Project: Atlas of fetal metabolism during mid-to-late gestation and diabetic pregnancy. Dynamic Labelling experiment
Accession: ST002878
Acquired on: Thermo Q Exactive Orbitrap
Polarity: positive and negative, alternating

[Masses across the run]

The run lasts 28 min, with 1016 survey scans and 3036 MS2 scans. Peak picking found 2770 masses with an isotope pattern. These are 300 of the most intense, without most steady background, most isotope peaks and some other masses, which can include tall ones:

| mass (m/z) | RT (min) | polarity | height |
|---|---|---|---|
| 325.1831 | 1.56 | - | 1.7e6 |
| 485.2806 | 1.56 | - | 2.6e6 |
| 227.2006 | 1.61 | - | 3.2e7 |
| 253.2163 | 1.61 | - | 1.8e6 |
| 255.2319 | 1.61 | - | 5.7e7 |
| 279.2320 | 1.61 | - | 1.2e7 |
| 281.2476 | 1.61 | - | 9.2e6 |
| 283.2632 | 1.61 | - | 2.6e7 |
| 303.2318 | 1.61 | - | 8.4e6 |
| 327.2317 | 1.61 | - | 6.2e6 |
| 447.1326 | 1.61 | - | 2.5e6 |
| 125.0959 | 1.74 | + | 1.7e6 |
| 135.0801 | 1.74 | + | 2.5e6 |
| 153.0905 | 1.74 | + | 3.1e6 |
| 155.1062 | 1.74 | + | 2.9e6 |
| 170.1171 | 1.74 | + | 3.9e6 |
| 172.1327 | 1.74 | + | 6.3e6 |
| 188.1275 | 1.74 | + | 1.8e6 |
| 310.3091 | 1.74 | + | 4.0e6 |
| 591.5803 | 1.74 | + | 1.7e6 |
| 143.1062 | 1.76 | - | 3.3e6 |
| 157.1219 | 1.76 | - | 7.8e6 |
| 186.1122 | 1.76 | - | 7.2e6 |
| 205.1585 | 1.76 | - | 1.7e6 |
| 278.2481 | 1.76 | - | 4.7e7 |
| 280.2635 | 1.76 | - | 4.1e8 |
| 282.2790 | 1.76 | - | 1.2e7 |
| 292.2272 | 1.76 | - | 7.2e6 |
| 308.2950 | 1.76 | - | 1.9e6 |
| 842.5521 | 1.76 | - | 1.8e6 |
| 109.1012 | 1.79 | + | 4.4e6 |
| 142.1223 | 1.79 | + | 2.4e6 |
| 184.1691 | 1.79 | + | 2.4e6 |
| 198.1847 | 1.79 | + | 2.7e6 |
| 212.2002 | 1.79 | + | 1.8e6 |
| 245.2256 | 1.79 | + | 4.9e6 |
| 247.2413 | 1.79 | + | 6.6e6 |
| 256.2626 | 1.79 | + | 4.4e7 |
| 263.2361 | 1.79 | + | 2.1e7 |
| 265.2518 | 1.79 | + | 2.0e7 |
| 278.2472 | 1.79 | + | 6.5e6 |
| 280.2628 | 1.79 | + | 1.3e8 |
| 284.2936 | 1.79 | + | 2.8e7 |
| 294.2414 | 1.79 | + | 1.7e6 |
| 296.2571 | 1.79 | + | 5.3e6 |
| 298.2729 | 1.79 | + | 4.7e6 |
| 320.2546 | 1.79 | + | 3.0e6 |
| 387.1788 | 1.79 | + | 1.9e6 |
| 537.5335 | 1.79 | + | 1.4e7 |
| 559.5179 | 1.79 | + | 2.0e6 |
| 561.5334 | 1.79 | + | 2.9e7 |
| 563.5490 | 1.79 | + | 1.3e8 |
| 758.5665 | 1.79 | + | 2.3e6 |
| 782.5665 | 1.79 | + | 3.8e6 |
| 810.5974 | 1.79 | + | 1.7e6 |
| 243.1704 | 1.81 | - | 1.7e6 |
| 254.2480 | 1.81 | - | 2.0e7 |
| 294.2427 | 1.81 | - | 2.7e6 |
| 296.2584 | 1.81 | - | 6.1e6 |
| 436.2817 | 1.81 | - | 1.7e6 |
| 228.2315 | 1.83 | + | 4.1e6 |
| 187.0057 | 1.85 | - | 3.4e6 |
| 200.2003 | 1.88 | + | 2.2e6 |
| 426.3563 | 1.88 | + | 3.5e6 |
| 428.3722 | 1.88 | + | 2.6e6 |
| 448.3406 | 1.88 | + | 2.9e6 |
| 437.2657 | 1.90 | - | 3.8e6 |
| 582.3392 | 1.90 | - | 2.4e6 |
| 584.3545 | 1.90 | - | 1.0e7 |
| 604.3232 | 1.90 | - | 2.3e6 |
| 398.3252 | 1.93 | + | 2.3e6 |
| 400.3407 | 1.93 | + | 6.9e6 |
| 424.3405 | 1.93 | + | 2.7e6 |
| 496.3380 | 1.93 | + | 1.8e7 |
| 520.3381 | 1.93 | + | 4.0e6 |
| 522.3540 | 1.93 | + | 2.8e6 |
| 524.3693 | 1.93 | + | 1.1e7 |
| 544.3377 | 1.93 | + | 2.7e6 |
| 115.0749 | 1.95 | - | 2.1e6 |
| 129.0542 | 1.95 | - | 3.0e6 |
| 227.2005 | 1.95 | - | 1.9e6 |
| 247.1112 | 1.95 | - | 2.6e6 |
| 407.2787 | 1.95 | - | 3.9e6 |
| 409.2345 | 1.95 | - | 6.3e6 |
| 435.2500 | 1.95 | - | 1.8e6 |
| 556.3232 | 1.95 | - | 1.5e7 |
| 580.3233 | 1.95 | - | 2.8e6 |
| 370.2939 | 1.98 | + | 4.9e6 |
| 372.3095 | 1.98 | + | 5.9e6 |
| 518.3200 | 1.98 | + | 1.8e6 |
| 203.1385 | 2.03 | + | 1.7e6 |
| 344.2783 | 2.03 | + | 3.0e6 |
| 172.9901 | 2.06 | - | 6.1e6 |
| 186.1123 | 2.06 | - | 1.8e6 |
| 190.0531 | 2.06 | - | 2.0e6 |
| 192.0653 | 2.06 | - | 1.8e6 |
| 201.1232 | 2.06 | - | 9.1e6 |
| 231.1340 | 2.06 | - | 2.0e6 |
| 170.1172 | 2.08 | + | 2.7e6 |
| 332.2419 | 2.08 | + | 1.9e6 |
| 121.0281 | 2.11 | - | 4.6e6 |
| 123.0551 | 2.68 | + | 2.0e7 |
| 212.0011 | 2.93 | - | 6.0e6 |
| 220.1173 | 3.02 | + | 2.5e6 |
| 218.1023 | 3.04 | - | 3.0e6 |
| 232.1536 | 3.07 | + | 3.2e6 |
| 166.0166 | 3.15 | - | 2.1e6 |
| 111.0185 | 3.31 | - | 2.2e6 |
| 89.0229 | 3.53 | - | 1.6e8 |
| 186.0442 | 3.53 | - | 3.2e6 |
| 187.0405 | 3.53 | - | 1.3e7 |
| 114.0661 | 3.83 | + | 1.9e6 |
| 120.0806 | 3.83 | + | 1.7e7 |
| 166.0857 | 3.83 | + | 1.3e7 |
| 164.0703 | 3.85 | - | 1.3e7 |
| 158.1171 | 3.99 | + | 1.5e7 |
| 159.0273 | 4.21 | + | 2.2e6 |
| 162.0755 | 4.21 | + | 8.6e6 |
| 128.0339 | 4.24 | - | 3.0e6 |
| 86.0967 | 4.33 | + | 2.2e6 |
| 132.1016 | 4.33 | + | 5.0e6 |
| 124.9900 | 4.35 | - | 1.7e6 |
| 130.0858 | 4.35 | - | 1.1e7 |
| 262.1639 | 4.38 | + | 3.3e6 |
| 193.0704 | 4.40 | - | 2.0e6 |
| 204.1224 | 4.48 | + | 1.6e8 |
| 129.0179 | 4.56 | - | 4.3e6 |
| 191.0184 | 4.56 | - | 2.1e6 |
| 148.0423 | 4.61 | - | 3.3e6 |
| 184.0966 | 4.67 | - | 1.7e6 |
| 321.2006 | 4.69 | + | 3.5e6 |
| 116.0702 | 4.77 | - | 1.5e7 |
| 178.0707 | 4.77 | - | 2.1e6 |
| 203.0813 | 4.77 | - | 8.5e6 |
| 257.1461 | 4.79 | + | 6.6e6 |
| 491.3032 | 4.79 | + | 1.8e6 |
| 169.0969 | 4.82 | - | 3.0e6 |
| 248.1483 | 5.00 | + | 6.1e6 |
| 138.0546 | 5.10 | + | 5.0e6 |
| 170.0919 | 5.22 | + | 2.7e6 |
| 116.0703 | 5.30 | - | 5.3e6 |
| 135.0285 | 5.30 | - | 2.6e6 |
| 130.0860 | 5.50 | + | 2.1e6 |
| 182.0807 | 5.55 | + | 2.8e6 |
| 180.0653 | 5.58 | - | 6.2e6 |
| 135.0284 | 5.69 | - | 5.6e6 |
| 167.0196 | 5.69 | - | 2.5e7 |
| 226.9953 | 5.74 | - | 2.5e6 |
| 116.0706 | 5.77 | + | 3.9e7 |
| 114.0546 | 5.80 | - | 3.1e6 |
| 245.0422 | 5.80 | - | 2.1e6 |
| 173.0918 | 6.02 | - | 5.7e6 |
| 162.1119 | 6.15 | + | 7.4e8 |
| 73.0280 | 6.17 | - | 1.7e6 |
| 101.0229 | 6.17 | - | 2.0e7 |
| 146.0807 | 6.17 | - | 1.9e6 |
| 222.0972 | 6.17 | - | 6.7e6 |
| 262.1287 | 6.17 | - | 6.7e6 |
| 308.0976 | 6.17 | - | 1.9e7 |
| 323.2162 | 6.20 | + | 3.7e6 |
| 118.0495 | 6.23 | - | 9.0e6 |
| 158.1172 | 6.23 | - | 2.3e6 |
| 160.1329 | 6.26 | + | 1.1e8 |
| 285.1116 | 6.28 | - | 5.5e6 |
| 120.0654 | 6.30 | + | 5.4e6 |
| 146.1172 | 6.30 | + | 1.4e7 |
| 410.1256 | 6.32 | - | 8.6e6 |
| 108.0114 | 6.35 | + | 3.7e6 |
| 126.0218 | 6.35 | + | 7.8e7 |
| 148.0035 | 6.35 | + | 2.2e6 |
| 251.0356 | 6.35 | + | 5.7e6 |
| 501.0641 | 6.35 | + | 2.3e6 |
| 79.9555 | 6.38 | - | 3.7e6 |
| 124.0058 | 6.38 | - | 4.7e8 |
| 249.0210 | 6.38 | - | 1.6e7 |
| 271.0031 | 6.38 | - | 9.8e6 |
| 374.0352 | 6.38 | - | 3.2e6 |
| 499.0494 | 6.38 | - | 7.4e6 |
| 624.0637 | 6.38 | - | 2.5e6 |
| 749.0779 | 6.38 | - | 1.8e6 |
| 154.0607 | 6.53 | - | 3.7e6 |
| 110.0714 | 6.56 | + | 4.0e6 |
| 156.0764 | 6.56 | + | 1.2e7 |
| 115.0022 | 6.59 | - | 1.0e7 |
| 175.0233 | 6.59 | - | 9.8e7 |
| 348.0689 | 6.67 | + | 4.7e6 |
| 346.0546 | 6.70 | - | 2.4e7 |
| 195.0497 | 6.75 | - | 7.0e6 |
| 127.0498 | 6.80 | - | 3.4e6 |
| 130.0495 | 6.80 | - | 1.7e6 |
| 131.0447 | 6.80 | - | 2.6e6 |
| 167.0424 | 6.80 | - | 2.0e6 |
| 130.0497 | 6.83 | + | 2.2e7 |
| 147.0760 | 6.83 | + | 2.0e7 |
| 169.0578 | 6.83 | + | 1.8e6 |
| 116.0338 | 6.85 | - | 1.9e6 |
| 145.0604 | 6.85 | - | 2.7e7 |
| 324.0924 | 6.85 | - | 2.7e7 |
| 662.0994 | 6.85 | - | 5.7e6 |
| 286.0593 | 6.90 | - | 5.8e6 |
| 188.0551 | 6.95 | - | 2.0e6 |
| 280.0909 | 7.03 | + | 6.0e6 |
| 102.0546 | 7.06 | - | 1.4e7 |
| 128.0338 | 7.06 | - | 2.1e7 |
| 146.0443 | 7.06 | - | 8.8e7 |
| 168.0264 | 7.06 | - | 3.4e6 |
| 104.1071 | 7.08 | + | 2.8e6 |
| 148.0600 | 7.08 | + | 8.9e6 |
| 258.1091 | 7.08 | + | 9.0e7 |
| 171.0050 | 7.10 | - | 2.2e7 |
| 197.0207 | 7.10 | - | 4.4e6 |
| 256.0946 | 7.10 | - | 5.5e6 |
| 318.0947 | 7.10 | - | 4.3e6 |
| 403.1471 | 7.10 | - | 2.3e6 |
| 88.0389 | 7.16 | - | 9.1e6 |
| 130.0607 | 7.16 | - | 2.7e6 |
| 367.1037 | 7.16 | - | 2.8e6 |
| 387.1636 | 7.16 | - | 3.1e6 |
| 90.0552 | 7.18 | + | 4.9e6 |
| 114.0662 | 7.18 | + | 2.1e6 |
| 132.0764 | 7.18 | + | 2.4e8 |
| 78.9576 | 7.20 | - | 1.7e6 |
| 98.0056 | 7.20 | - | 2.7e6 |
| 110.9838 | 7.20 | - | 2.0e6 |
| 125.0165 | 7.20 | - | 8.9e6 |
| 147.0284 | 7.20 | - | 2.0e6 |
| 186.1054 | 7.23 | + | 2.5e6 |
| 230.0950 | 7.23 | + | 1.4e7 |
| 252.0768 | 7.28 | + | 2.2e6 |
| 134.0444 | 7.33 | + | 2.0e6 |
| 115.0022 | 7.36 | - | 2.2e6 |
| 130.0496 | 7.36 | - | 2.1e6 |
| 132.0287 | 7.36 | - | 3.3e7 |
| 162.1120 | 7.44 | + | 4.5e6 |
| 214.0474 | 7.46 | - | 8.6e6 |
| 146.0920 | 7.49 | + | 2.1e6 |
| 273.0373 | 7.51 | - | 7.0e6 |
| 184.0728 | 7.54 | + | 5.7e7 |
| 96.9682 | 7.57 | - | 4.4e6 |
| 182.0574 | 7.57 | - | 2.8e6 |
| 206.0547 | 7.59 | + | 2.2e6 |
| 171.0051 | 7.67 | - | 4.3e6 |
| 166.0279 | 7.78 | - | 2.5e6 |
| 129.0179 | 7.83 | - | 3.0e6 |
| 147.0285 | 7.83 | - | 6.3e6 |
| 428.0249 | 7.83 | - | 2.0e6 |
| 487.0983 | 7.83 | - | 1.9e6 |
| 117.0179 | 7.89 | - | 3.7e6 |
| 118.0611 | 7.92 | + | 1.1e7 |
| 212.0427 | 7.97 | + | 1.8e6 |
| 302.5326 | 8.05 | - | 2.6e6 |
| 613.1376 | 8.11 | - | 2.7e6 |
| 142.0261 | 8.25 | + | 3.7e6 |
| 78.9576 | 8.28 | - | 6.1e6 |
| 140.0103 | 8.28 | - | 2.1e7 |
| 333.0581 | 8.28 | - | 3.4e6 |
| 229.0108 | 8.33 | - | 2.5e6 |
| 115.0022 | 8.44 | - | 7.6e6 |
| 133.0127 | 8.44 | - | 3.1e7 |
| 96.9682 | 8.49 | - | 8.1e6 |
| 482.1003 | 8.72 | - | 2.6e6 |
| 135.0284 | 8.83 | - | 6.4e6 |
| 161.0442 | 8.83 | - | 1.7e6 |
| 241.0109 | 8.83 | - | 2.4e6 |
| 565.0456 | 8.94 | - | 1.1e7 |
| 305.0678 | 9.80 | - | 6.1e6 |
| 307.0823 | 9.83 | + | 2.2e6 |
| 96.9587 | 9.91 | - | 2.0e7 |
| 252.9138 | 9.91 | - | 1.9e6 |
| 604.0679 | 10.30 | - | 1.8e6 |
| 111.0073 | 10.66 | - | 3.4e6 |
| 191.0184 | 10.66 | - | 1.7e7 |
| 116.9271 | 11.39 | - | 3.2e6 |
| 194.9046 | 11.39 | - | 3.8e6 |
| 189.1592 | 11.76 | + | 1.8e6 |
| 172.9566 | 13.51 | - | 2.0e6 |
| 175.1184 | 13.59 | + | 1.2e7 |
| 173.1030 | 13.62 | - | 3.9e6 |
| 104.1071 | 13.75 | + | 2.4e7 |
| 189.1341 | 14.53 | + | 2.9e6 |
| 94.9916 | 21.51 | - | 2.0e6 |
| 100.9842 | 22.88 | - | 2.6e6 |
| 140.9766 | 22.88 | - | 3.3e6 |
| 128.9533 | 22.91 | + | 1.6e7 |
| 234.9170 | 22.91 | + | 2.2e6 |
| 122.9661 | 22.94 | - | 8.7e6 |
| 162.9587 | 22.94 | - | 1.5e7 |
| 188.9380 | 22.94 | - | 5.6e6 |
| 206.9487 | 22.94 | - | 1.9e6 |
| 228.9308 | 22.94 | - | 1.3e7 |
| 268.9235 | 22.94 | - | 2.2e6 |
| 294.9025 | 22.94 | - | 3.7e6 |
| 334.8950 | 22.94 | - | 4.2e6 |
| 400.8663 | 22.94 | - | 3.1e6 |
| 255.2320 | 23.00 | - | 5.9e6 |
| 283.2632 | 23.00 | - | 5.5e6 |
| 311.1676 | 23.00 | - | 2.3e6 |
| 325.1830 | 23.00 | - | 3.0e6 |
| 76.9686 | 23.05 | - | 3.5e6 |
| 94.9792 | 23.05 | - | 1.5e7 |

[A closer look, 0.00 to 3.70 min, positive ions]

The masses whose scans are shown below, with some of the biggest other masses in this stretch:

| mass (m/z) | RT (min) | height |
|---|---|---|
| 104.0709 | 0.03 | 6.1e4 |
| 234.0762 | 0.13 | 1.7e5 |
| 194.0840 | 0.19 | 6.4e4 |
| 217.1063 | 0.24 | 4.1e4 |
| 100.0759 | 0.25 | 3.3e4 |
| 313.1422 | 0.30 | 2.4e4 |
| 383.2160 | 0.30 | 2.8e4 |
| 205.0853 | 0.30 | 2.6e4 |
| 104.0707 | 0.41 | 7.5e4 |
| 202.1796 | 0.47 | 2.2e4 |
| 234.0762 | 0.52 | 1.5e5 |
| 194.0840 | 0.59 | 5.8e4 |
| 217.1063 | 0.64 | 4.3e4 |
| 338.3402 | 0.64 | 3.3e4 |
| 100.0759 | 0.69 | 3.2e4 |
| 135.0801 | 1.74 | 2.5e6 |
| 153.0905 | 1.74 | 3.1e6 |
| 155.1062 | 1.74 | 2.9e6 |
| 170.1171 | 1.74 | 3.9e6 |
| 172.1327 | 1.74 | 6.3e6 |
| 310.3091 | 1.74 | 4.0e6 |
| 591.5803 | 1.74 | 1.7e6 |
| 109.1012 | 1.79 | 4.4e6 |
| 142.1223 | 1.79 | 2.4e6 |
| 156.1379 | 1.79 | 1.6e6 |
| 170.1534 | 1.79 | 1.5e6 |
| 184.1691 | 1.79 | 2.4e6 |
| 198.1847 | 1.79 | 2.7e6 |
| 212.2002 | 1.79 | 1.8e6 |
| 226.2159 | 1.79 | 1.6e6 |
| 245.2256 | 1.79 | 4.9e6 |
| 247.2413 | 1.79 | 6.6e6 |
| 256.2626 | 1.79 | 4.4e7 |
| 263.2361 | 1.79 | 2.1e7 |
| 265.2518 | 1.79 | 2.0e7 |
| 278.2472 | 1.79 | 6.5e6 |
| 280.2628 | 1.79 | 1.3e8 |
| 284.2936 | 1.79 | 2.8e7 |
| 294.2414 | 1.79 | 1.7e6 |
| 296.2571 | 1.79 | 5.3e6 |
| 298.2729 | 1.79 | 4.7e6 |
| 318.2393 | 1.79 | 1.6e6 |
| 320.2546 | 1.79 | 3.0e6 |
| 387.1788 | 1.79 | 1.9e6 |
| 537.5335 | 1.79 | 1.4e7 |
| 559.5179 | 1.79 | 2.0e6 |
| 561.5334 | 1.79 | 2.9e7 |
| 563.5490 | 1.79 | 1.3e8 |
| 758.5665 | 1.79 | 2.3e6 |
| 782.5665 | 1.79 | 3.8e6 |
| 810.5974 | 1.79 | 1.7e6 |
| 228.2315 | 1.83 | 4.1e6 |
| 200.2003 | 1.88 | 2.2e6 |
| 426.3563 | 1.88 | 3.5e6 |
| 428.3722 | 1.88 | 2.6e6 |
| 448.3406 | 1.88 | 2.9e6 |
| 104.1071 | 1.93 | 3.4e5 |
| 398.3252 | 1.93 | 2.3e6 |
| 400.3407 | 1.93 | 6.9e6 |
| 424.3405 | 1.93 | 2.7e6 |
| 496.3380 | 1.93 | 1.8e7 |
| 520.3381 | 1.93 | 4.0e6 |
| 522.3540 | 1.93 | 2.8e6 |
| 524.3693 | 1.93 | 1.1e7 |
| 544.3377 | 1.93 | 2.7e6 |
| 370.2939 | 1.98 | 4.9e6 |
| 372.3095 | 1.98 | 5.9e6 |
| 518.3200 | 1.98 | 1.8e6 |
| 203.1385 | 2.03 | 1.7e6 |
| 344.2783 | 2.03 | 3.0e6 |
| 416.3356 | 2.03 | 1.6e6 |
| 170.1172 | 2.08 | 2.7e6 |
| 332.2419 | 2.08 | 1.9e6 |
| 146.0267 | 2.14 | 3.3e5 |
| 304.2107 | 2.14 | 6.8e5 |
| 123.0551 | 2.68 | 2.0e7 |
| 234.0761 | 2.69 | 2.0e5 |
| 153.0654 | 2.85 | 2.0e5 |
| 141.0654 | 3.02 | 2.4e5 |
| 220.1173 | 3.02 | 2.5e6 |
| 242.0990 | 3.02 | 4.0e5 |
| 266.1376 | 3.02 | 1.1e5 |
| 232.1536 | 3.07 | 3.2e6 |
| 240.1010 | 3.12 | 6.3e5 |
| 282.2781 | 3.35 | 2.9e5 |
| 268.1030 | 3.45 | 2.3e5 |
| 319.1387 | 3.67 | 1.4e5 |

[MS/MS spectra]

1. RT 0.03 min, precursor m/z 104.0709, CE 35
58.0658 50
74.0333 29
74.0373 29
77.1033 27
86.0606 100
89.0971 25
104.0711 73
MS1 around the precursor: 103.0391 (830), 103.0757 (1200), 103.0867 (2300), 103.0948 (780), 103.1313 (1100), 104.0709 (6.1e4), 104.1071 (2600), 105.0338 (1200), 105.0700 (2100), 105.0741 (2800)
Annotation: [M+H]+ of C4H9NO2; best candidate, uncertain: 3-aminoisobutanoic acid, CC(CN)C(=O)O. This scan alone may not settle the call.
Chance of each structure for C4H9NO2 [M+H]+: 3-aminoisobutanoic acid, CC(CN)C(=O)O 0.66; something else 0.34
Peaks: 58.0658: C3H8N+ (CH2O2 lost); 86.0606: C4H8NO+ (H2O lost); 104.0711: C4H10NO2+ precursor

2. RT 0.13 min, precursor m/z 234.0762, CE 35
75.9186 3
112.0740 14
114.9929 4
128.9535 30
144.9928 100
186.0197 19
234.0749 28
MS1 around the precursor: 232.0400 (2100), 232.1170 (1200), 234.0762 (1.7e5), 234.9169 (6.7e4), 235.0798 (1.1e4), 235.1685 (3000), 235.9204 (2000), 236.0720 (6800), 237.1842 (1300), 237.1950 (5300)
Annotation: [M+Na]+ of C7H17NO4S; best candidate, uncertain: C[N+](C)(CCO)CCCS(=O)(=O)[O-].
Chance of each structure for C7H17NO4S [M+Na]+: C[N+](C)(CCO)CCCS(=O)(=O)[O-] 0.51; something else 0.49
Peaks: 112.0740: C4H11NNaO+; 144.9928: C3H6NaO3S+ (C4H11NO lost); 234.0749: C7H17NNaO4S+ precursor

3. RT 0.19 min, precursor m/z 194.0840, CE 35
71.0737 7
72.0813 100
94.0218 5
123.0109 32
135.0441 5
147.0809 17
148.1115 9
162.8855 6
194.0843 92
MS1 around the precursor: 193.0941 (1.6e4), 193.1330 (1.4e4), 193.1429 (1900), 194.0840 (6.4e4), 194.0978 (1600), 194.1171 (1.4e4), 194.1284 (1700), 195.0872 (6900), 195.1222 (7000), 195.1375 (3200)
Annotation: Best ion formula, uncertain: C7H16NO3S+.
Peaks: 72.0813: C4H10N+; 123.0109: C3H7O3S+ (C4H9N lost); 194.0843: C7H16NO3S+ precursor

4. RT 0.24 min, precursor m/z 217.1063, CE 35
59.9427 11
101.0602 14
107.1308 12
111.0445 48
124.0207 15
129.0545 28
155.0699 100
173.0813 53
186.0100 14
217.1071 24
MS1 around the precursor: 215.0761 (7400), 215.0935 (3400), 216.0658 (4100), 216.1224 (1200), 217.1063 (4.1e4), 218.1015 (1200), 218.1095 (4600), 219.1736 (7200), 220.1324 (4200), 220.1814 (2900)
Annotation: Likely formula C10H16O5 ([M+H]+, ion C10H17O5+).
Peaks: 101.0602: C5H9O2+; 111.0445: C6H7O2+; 129.0545: C6H9O3+ (C4H8O2 lost); 155.0699: C8H11O3+ (C2H6O2 lost); 173.0813: C8H13O4+ (C2H4O lost); 217.1071: C10H17O5+ precursor

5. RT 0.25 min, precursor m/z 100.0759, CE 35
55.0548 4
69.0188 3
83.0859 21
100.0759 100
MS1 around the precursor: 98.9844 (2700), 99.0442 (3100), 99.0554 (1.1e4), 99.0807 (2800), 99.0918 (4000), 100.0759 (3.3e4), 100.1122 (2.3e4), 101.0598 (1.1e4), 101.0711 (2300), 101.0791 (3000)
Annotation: Ion formula C5H10NO+; adduct and structure open. This scan alone may not settle the call.

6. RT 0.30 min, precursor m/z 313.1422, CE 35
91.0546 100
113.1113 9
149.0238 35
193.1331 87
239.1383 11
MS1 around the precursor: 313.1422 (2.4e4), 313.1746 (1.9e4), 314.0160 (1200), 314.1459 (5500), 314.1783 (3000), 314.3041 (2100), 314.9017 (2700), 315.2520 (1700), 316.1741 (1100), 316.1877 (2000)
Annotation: [M+H]+ of C19H20O4; probably Benzyl butyl phthalate, CCCCOC(=O)c1ccccc1C(=O)OCc1ccccc1 or a near isomer.
Chance of each structure for C19H20O4 [M+H]+: Benzyl butyl phthalate, CCCCOC(=O)c1ccccc1C(=O)OCc1ccccc1 0.37; 1-O-benzyl 2-O-(2-methylpropyl) benzene-1,2-dicarboxylate, CC(C)COC(=O)c1ccccc1C(=O)OCc1ccccc1 0.03; something else 0.60
Peaks: 91.0546: C7H7+; 149.0238: C8H5O3+

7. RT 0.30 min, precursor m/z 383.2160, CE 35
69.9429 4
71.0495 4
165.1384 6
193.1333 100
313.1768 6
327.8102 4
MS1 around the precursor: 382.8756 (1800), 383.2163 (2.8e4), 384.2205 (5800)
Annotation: Ranked ion formulas (unconfirmed): C19H31N2O6+ 0.67. Top candidate: [M+H]+ of C19H30N2O6. Assuming C19H31N2O6+: assigned ions: 313.1768 C15H25N2O5+, 193.1333 C11H17N2O+, 165.1384 C10H17N2+, 71.0495 C4H7O+.

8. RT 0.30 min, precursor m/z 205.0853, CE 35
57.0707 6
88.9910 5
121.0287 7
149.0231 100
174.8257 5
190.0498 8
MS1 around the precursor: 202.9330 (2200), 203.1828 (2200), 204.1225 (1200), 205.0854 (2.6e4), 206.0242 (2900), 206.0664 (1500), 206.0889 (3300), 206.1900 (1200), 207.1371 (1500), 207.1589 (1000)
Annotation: [M+H-H2O]+ of C12H14O4; probably Monobutyl phthalate, CCCCOC(=O)c1ccccc1C(=O)O or a near isomer. Class: Benzene and substituted derivatives.
Chance of each structure for C12H14O4 [M+H-H2O]+: Monobutyl phthalate, CCCCOC(=O)c1ccccc1C(=O)O 0.41; something else 0.59
Peaks: 57.0707: C4H9+; 121.0287: C7H5O2+ (C5H8O lost); 149.0231: C8H5O3+ (C4H8 lost)

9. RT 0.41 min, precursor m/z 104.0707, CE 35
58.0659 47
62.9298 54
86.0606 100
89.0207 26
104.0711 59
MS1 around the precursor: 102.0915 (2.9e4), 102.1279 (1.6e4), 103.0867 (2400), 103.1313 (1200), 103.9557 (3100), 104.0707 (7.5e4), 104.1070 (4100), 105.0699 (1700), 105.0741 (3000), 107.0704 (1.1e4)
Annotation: Best ion formula, uncertain: C4H10NO2+.
Peaks: 58.0659: C3H8N+ (CH2O2 lost); 86.0606: C4H8NO+ (H2O lost); 104.0711: C4H10NO2+ precursor

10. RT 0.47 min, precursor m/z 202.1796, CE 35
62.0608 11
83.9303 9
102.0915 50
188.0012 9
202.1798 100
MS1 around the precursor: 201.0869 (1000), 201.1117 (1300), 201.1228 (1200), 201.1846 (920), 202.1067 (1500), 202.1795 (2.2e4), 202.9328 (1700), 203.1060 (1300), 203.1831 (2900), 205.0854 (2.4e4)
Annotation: Likely 4-Hydroxy-1-(2-hydroxyethyl)-2,2,6,6-tetramethylpiperidine, CC1(C)CC(O)CC(C)(C)N1CCO (C11H23NO2, [M+H]+).
Chance of each structure for C11H23NO2 [M+H]+: 4-Hydroxy-1-(2-hydroxyethyl)-2,2,6,6-tetramethylpiperidine, CC1(C)CC(O)CC(C)(C)N1CCO 0.77; 1-(methoxymethyl)-2,2,6,6-tetramethylpiperidin-4-ol, COCN1C(C)(C)CC(O)CC1(C)C 0.03; something else 0.20
Peaks: 62.0608: C2H8NO+; 102.0915: C5H12NO+; 202.1798: C11H24NO2+ precursor

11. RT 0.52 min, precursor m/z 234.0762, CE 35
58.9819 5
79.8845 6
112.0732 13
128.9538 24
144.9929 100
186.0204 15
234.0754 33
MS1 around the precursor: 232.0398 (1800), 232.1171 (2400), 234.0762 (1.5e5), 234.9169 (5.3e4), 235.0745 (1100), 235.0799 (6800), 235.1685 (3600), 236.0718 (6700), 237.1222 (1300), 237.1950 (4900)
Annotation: [M+Na]+ of C7H17NO4S; best candidate, uncertain: C[N+](C)(CCO)CCCS(=O)(=O)[O-].
Chance of each structure for C7H17NO4S [M+Na]+: C[N+](C)(CCO)CCCS(=O)(=O)[O-] 0.51; something else 0.49
Peaks: 112.0732: C4H11NNaO+; 144.9929: C3H6NaO3S+ (C4H11NO lost); 234.0754: C7H17NNaO4S+ precursor

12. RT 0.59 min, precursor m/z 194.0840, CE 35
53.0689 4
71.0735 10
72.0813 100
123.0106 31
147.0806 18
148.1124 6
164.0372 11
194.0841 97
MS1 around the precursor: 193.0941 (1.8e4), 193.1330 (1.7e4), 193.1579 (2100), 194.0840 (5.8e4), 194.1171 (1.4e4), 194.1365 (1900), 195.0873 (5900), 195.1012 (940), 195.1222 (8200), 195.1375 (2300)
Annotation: Best ion formula, uncertain: C7H16NO3S+.
Peaks: 72.0813: C4H10N+; 123.0106: C3H7O3S+ (C4H9N lost); 164.0372: C5H10NO3S+ (C2H6 lost); 194.0841: C7H16NO3S+ precursor

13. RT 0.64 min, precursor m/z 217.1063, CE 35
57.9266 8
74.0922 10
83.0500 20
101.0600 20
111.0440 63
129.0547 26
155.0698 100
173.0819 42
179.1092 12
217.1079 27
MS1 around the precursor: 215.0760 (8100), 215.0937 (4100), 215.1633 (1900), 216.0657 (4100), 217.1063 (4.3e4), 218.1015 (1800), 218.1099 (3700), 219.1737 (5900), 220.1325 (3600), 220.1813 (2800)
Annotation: Likely formula C10H16O5 ([M+H]+, ion C10H17O5+).
Peaks: 83.0500: C5H7O+; 101.0600: C5H9O2+; 111.0440: C6H7O2+; 129.0547: C6H9O3+ (C4H8O2 lost); 155.0698: C8H11O3+ (C2H6O2 lost); 217.1079: C10H17O5+ precursor

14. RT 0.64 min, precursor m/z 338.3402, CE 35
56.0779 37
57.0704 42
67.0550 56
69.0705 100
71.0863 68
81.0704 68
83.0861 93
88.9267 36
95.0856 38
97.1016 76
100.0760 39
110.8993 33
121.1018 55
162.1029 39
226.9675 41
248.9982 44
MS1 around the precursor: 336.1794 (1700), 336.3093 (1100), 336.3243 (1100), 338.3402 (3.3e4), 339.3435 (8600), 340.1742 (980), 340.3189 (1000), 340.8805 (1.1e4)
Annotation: Probably FA 22:1 amide, C22H43NO, as [M+H]+.
Peaks: 57.0704: C4H9+; 67.0550: C5H7+; 69.0705: C5H9+; 71.0863: C5H11+; 81.0704: C6H9+; 83.0861: C6H11+; 95.0856: C7H11+; 97.1016: C7H13+; 100.0760: C5H10NO+; 121.1018: C9H13+

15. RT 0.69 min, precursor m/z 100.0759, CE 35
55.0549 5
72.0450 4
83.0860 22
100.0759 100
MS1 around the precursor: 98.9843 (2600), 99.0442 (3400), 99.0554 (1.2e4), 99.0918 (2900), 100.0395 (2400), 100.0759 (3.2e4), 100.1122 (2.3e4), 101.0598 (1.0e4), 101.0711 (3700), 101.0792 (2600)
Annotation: Ion formula C5H10NO+; adduct and structure open. May be an in-source fragment.

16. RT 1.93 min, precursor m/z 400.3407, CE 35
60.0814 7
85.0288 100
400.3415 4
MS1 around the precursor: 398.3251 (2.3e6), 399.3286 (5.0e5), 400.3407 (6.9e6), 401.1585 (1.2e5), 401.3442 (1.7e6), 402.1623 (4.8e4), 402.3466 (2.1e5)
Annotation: Ion formula C23H46NO4+; adduct and structure open.
Peaks: 60.0814: C3H10N+; 85.0288: C4H5O2+; 400.3415: C23H46NO4+ precursor

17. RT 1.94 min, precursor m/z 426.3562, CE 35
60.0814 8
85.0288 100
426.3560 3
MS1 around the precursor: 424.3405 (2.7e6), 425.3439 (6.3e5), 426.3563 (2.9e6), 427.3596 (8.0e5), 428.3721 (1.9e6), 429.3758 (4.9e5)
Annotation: Ion formula C25H48NO4+; adduct and structure open. Class: Fatty Acyls.
Peaks: 60.0814: C3H10N+; 85.0288: C4H5O2+; 426.3560: C25H48NO4+ precursor

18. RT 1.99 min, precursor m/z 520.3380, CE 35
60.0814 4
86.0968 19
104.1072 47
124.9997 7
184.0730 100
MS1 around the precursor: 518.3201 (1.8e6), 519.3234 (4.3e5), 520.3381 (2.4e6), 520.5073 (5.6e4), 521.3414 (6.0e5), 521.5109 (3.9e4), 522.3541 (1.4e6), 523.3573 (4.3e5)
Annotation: Lipid: LPC 18:2 (C26H50NO7P, [M+H]+).
Peaks: 86.0968: C5H12N+; 104.1072: C5H14NO+; 124.9997: C2H6O4P+; 184.0730: C5H15NO4P+

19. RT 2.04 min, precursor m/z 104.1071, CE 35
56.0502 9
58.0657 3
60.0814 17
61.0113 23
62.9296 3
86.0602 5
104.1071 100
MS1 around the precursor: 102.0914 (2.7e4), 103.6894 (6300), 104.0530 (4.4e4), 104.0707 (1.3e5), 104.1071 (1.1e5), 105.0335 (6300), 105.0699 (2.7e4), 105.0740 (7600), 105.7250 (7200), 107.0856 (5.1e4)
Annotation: Elutes with scan 18, whose fragments include this mass, so it may be a piece formed before the scan. Without that clue: Ion formula C5H14NO+; adduct and structure open. May be an in-source fragment. The spectrum may be mixed.

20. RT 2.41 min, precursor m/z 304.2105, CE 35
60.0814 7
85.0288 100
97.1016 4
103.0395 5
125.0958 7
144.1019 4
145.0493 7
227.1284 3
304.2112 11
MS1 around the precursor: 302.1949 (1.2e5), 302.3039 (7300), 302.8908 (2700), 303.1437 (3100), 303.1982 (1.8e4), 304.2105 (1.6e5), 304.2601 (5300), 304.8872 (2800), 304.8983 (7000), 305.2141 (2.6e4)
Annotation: Fragments are those of a acylcarnitine. Mass fits CAR 8:0;O, C15H29NO5, as [M+H]+. The places of the oxygens and of any double bond are not determined.
Peaks: 60.0814: C3H10N+; 85.0288: C4H5O2+; 103.0395: C4H7O3+; 125.0958: C8H13O+; 144.1019: C7H14NO2+; 145.0493: C6H9O4+; 304.2112: C15H30NO5+ precursor

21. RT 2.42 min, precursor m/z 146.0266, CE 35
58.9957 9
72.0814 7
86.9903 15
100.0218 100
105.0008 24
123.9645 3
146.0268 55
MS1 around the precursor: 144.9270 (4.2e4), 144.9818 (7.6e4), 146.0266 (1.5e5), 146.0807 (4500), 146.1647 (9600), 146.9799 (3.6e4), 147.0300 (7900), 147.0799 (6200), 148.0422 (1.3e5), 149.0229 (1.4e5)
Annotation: Ion formula C5H8NO2S+; adduct and structure open.
Peaks: 58.9957: C2H3S+ (C3H5NO2 lost); 86.9903: C3H3OS+ (C2H5NO lost); 100.0218: C4H6NS+ (CH2O2 lost); 105.0008: C3H5O2S+ (C2H3N lost); 146.0268: C5H8NO2S+ precursor

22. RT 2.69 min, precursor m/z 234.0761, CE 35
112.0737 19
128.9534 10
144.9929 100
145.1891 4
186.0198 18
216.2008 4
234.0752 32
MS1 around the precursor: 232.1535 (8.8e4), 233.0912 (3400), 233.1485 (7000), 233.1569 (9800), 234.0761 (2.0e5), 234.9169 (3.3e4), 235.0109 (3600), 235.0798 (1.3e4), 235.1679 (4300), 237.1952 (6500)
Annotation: [M+Na]+ of C7H17NO4S; best candidate, uncertain: C[N+](C)(CCO)CCCS(=O)(=O)[O-]. Class: Organic sulfonic acids and derivatives.
Chance of each structure for C7H17NO4S [M+Na]+: C[N+](C)(CCO)CCCS(=O)(=O)[O-] 0.52; something else 0.48
Peaks: 112.0737: C4H11NNaO+; 144.9929: C3H6NaO3S+ (C4H11NO lost); 234.0752: C7H17NNaO4S+ precursor

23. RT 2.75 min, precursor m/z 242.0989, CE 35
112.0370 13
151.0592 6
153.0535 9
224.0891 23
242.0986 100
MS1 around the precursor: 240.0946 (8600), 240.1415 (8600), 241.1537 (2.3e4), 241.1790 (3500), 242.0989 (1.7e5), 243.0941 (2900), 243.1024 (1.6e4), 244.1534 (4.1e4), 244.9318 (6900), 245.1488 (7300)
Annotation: Likely pantothenic acid, CC(C)(CO)C(O)C(=O)NCCC(=O)O (C9H17NO5, [M+Na]+).
Chance of each structure for C9H17NO5 [M+Na]+: pantothenic acid, CC(C)(CO)C(O)C(=O)NCCC(=O)O 0.84; something else 0.16
Peaks: 112.0370: C3H7NNaO2+; 151.0592: C5H11O5+ (C4H6NNa lost); 224.0891: C9H15NNaO4+ (H2O lost); 242.0986: C9H17NNaO5+ precursor

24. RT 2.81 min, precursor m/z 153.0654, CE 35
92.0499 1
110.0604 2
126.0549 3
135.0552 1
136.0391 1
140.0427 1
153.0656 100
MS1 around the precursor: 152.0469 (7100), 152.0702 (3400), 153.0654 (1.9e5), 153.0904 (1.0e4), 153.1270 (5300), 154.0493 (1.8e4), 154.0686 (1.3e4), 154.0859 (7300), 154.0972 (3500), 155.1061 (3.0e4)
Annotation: Likely formula C7H8N2O2 ([M+H]+, ion C7H9N2O2+).
Chance of each structure for C7H8N2O2 [M+H]+: N1-Methyl-2-pyridone-5-carboxamide, Cn1cc(C(N)=O)ccc1=O 0.23; 5-methyl-6-oxo-1H-pyridine-3-carboxamide, Cc1cc(C(N)=O)c[nH]c1=O 0.10; something else 0.67
Peaks: 92.0499: C6H6N+ (CH3NO2 lost); 110.0604: C6H8NO+ (HNCO lost); 126.0549: C6H8NO2+ (HCN lost); 135.0552: C7H7N2O+ (H2O lost); 136.0391: C7H6NO2+ (NH3 lost); 153.0656: C7H9N2O2+ precursor

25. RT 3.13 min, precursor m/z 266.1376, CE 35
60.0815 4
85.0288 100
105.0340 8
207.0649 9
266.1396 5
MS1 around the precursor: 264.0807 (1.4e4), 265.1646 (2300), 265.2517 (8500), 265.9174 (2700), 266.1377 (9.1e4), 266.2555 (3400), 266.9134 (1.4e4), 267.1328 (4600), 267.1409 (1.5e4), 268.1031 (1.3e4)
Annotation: C14H20NO4, seen as [M]+. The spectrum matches Benzoyl-carnitine, C[N+](C)(C)CC(CC(=O)O)OC(=O)c1ccccc1 (MSI level 2).
Peaks: 60.0815: C3H10N+ protonated trimethylamine; 85.0288: C4H5O2+ acylcarnitine marker; 105.0340: C7H5O+ benzoyl; 207.0649: C11H11O4+ (C3H9N lost); 266.1396: C14H20NO4+ precursor

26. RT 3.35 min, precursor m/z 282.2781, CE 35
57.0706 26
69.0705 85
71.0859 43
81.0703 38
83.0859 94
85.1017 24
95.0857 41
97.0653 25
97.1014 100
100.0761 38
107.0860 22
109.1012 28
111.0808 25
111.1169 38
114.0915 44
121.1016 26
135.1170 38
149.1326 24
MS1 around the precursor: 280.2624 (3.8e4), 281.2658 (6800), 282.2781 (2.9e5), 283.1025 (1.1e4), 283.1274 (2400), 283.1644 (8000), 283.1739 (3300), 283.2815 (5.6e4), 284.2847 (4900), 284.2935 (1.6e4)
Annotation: Likely formula C18H35NO ([M+H]+, ion C18H36NO+).
Peaks: 57.0706: C4H9+; 69.0705: C5H9+; 71.0859: C5H11+; 81.0703: C6H9+; 83.0859: C6H11+; 85.1017: C6H13+; 95.0857: C7H11+; 97.0653: C6H9O+; 97.1014: C7H13+; 100.0761: C5H10NO+; 107.0860: C8H11+; 109.1012: C8H13+; 111.0808: C7H11O+; 111.1169: C8H15+; 114.0915: C6H12NO+; 121.1016: C9H13+; 135.1170: C10H15+; 149.1326: C11H17+

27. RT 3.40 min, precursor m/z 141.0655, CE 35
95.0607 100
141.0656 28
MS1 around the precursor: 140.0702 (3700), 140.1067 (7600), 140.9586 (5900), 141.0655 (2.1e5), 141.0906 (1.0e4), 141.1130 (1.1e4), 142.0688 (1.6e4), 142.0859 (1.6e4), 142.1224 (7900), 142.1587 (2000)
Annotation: Likely formula C6H8N2O2 ([M+H]+, ion C6H9N2O2+).
Chance of each structure for C6H8N2O2 [M+H]+: Methylimidazoleacetic acid, Cn1cnc(CC(=O)O)c1 0.26; something else 0.74
Peaks: 95.0607: C5H7N2+ (CH2O2 lost); 141.0656: C6H9N2O2+ precursor

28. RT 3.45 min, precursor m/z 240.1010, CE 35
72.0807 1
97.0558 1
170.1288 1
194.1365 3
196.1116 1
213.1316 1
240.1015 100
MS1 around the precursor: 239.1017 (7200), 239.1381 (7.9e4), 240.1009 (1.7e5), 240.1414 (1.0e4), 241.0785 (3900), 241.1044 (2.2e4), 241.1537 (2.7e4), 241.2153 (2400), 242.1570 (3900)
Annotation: Losses from the precursor: CO2 to 196.1116. Low-mass fragments fit 72.0807 C4H10N+.

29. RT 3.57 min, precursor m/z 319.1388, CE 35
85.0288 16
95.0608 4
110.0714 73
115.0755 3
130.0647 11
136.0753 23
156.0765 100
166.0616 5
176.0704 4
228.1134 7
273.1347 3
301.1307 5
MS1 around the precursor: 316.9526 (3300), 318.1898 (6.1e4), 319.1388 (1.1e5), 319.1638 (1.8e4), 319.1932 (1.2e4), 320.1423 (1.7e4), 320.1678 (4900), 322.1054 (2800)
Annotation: [M+H]+ of C15H18N4O4; a weak lead is YH dipeptide, NC(Cc1ccc(O)cc1)C(=O)NC(Cc1cnc[nH]1)C(=O)O or something close to it.
Chance of each structure for C15H18N4O4 [M+H]+: YH dipeptide, NC(Cc1ccc(O)cc1)C(=O)NC(Cc1cnc[nH]1)C(=O)O 0.43; something else 0.57
Peaks: 85.0288: C4H5O2+; 110.0714: C5H8N3+; 130.0647: C9H8N+; 136.0753: C8H10NO+; 156.0765: C6H10N3O2+; 166.0616: C7H8N3O2+; 176.0704: C10H10NO2+; 228.1134: C13H14N3O+ (C2H5NO3 lost); 301.1307: C15H17N4O3+ (H2O lost)

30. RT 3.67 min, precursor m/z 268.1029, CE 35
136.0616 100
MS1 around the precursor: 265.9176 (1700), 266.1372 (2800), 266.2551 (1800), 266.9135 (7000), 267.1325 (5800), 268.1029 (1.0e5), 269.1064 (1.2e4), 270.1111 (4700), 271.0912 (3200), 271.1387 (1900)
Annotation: Ion formula C10H14N5O4+; adduct and structure open.
Chance of each structure for C10H13N5O4 [M+H]+: 2-(hydroxymethyl)-5-(2-imino-1H-purin-9-yl)oxolane-3,4-diol, N=c1nc2c(c[nH]1)ncn2C1OC(CO)C(O)C1O 0.11; Adenosine, Nc1ncnc2c1ncn2C1OC(CO)C(O)C1O 0.08; Nc1nncc2c1ncn2C1OC(CO)C(O)C1O 0.05; something else 0.76
Peaks: 136.0616: C5H6N5+

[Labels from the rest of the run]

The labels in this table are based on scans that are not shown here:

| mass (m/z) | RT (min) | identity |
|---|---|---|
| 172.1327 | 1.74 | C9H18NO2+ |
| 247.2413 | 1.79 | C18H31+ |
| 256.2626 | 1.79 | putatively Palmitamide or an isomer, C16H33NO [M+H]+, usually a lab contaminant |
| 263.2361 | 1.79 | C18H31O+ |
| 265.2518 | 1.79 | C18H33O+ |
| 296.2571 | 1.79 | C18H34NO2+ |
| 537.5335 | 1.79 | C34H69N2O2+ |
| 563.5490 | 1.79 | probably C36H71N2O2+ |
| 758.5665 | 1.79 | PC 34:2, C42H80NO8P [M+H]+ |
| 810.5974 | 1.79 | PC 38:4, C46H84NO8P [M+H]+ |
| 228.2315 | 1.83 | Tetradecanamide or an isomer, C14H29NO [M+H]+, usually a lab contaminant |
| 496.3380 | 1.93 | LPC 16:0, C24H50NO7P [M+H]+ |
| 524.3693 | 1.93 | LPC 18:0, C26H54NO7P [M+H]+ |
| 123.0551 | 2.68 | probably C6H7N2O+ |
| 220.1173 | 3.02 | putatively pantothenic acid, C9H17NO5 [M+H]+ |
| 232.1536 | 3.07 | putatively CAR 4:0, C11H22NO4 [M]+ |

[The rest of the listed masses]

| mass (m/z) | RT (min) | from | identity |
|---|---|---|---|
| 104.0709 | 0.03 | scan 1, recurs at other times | tentatively 3-aminoisobutanoic acid, C4H9NO2 [M+H]+ (perhaps background, or a peak's tail) |
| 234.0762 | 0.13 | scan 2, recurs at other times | tentatively C[N+](C)(CCO)CCCS(=O)(=O)[O-], C7H17NO4S [M+Na]+, usually a lab contaminant (perhaps background, or a peak's tail) |
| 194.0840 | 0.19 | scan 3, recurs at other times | tentatively C7H16NO3S+ (perhaps background, or a peak's tail) |
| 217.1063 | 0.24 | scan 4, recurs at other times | probably C10H16O5 [M+H]+ (perhaps background, or a peak's tail) |
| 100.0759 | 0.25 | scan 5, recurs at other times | probably C5H10NO+ (perhaps background, or a peak's tail) |
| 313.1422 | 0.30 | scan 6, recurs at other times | likely Benzyl butyl phthalate or an isomer, C19H20O4 [M+H]+, usually a lab contaminant (perhaps background, or a peak's tail) |
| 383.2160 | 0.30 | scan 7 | unassigned |
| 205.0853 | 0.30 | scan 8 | likely Monobutyl phthalate or an isomer, C12H14O4 [M+H-H2O]+, usually a lab contaminant |
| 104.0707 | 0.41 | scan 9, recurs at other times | tentatively C4H10NO2+ (perhaps background, or a peak's tail) |
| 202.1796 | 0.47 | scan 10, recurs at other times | likely 4-Hydroxy-1-(2-hydroxyethyl)-2,2,6,6-tetramethylpiperidine, C11H23NO2 [M+H]+, usually a lab contaminant (perhaps background, or a peak's tail) |
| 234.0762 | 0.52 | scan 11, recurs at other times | tentatively C[N+](C)(CCO)CCCS(=O)(=O)[O-], C7H17NO4S [M+Na]+, usually a lab contaminant (perhaps background, or a peak's tail) |
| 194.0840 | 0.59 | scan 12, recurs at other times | tentatively C7H16NO3S+ (perhaps background, or a peak's tail) |
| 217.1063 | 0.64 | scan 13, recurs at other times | probably C10H16O5 [M+H]+ (perhaps background, or a peak's tail) |
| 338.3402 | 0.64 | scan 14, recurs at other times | likely FA 22:1 amide, C22H43NO [M+H]+, usually a lab contaminant (perhaps background, or a peak's tail) |
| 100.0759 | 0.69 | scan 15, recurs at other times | probably C5H10NO+ (perhaps background, or a peak's tail) |
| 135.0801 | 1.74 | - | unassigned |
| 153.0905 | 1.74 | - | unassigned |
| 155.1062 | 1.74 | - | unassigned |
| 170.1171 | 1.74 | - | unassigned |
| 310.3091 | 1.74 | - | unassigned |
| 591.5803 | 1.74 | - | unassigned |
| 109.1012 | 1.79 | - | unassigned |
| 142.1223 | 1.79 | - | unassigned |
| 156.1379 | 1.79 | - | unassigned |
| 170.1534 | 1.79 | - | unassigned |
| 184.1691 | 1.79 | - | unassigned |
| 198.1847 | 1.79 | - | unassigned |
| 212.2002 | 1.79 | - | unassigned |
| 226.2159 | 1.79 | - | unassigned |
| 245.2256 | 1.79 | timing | probably [M+H-H2O]+ of the molecule that gives 263.2361 (C18H30O) |
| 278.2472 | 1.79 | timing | probably [M+H-H2O]+ of the molecule that gives 296.2571 (C18H33NO2) |
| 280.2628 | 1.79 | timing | probably [M+NH4]+ of the molecule that gives 263.2361 (C18H30O) |
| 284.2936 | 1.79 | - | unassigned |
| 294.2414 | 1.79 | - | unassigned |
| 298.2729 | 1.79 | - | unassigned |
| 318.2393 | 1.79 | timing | probably [M+Na]+ of the molecule that gives 296.2571 (C18H33NO2) |
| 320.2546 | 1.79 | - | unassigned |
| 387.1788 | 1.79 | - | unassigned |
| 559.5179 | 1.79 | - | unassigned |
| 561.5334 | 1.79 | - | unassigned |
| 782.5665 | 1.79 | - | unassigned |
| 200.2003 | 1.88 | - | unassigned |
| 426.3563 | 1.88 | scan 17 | C25H48NO4+ |
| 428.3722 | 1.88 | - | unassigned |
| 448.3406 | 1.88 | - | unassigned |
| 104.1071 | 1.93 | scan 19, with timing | C5H14NO+, probably an in-source fragment of the molecule that gives 520.3381 (LPC 18:2) |
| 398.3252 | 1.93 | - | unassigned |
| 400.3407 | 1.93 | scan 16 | C23H46NO4+ |
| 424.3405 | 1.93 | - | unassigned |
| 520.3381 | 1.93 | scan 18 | LPC 18:2, C26H50NO7P [M+H]+ |
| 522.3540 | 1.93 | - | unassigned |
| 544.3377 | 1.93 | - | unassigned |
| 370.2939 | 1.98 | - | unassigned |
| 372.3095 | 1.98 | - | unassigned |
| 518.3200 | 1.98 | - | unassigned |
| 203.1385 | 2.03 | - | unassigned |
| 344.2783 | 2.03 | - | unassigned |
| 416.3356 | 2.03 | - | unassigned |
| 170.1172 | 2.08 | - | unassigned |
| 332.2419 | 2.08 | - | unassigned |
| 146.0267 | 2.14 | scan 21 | C5H8NO2S+ |
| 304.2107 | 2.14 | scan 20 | CAR 8:0;O, C15H29NO5 [M+H]+ |
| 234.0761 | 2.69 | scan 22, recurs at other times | tentatively C[N+](C)(CCO)CCCS(=O)(=O)[O-], C7H17NO4S [M+Na]+, usually a lab contaminant (perhaps background, or a peak's tail) |
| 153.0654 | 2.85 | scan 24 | probably C7H8N2O2 [M+H]+ |
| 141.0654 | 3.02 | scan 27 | probably C6H8N2O2 [M+H]+ |
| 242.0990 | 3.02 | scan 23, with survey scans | probably an isotope peak of 240.1010, and not the ion that its scan alone suggests |
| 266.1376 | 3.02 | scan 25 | putatively Benzoyl-carnitine, C14H20NO4 [M]+ |
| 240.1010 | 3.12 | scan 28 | unassigned |
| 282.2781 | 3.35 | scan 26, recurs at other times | probably C18H35NO [M+H]+ (perhaps background, or a peak's tail) |
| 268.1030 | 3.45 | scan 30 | C10H14N5O4+ |
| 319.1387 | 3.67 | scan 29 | tentatively YH dipeptide or an isomer, C15H18N4O4 [M+H]+ |

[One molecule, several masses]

- At 1.79 min, 3 masses probably come from one molecule, C18H30O: 263.2361 [M+H]+, 280.2628 [M+NH4]+ and 245.2256 [M+H-H2O]+.
- At 1.79 min, 3 masses probably come from one molecule, C18H33NO2: 296.2571 [M+H]+, 318.2393 [M+Na]+ and 278.2472 [M+H-H2O]+.
- At 1.93 min, 2 masses probably come from one molecule, LPC 18:2 (C26H50NO7P): 520.3381 [M+H]+ and 104.1071 fragment.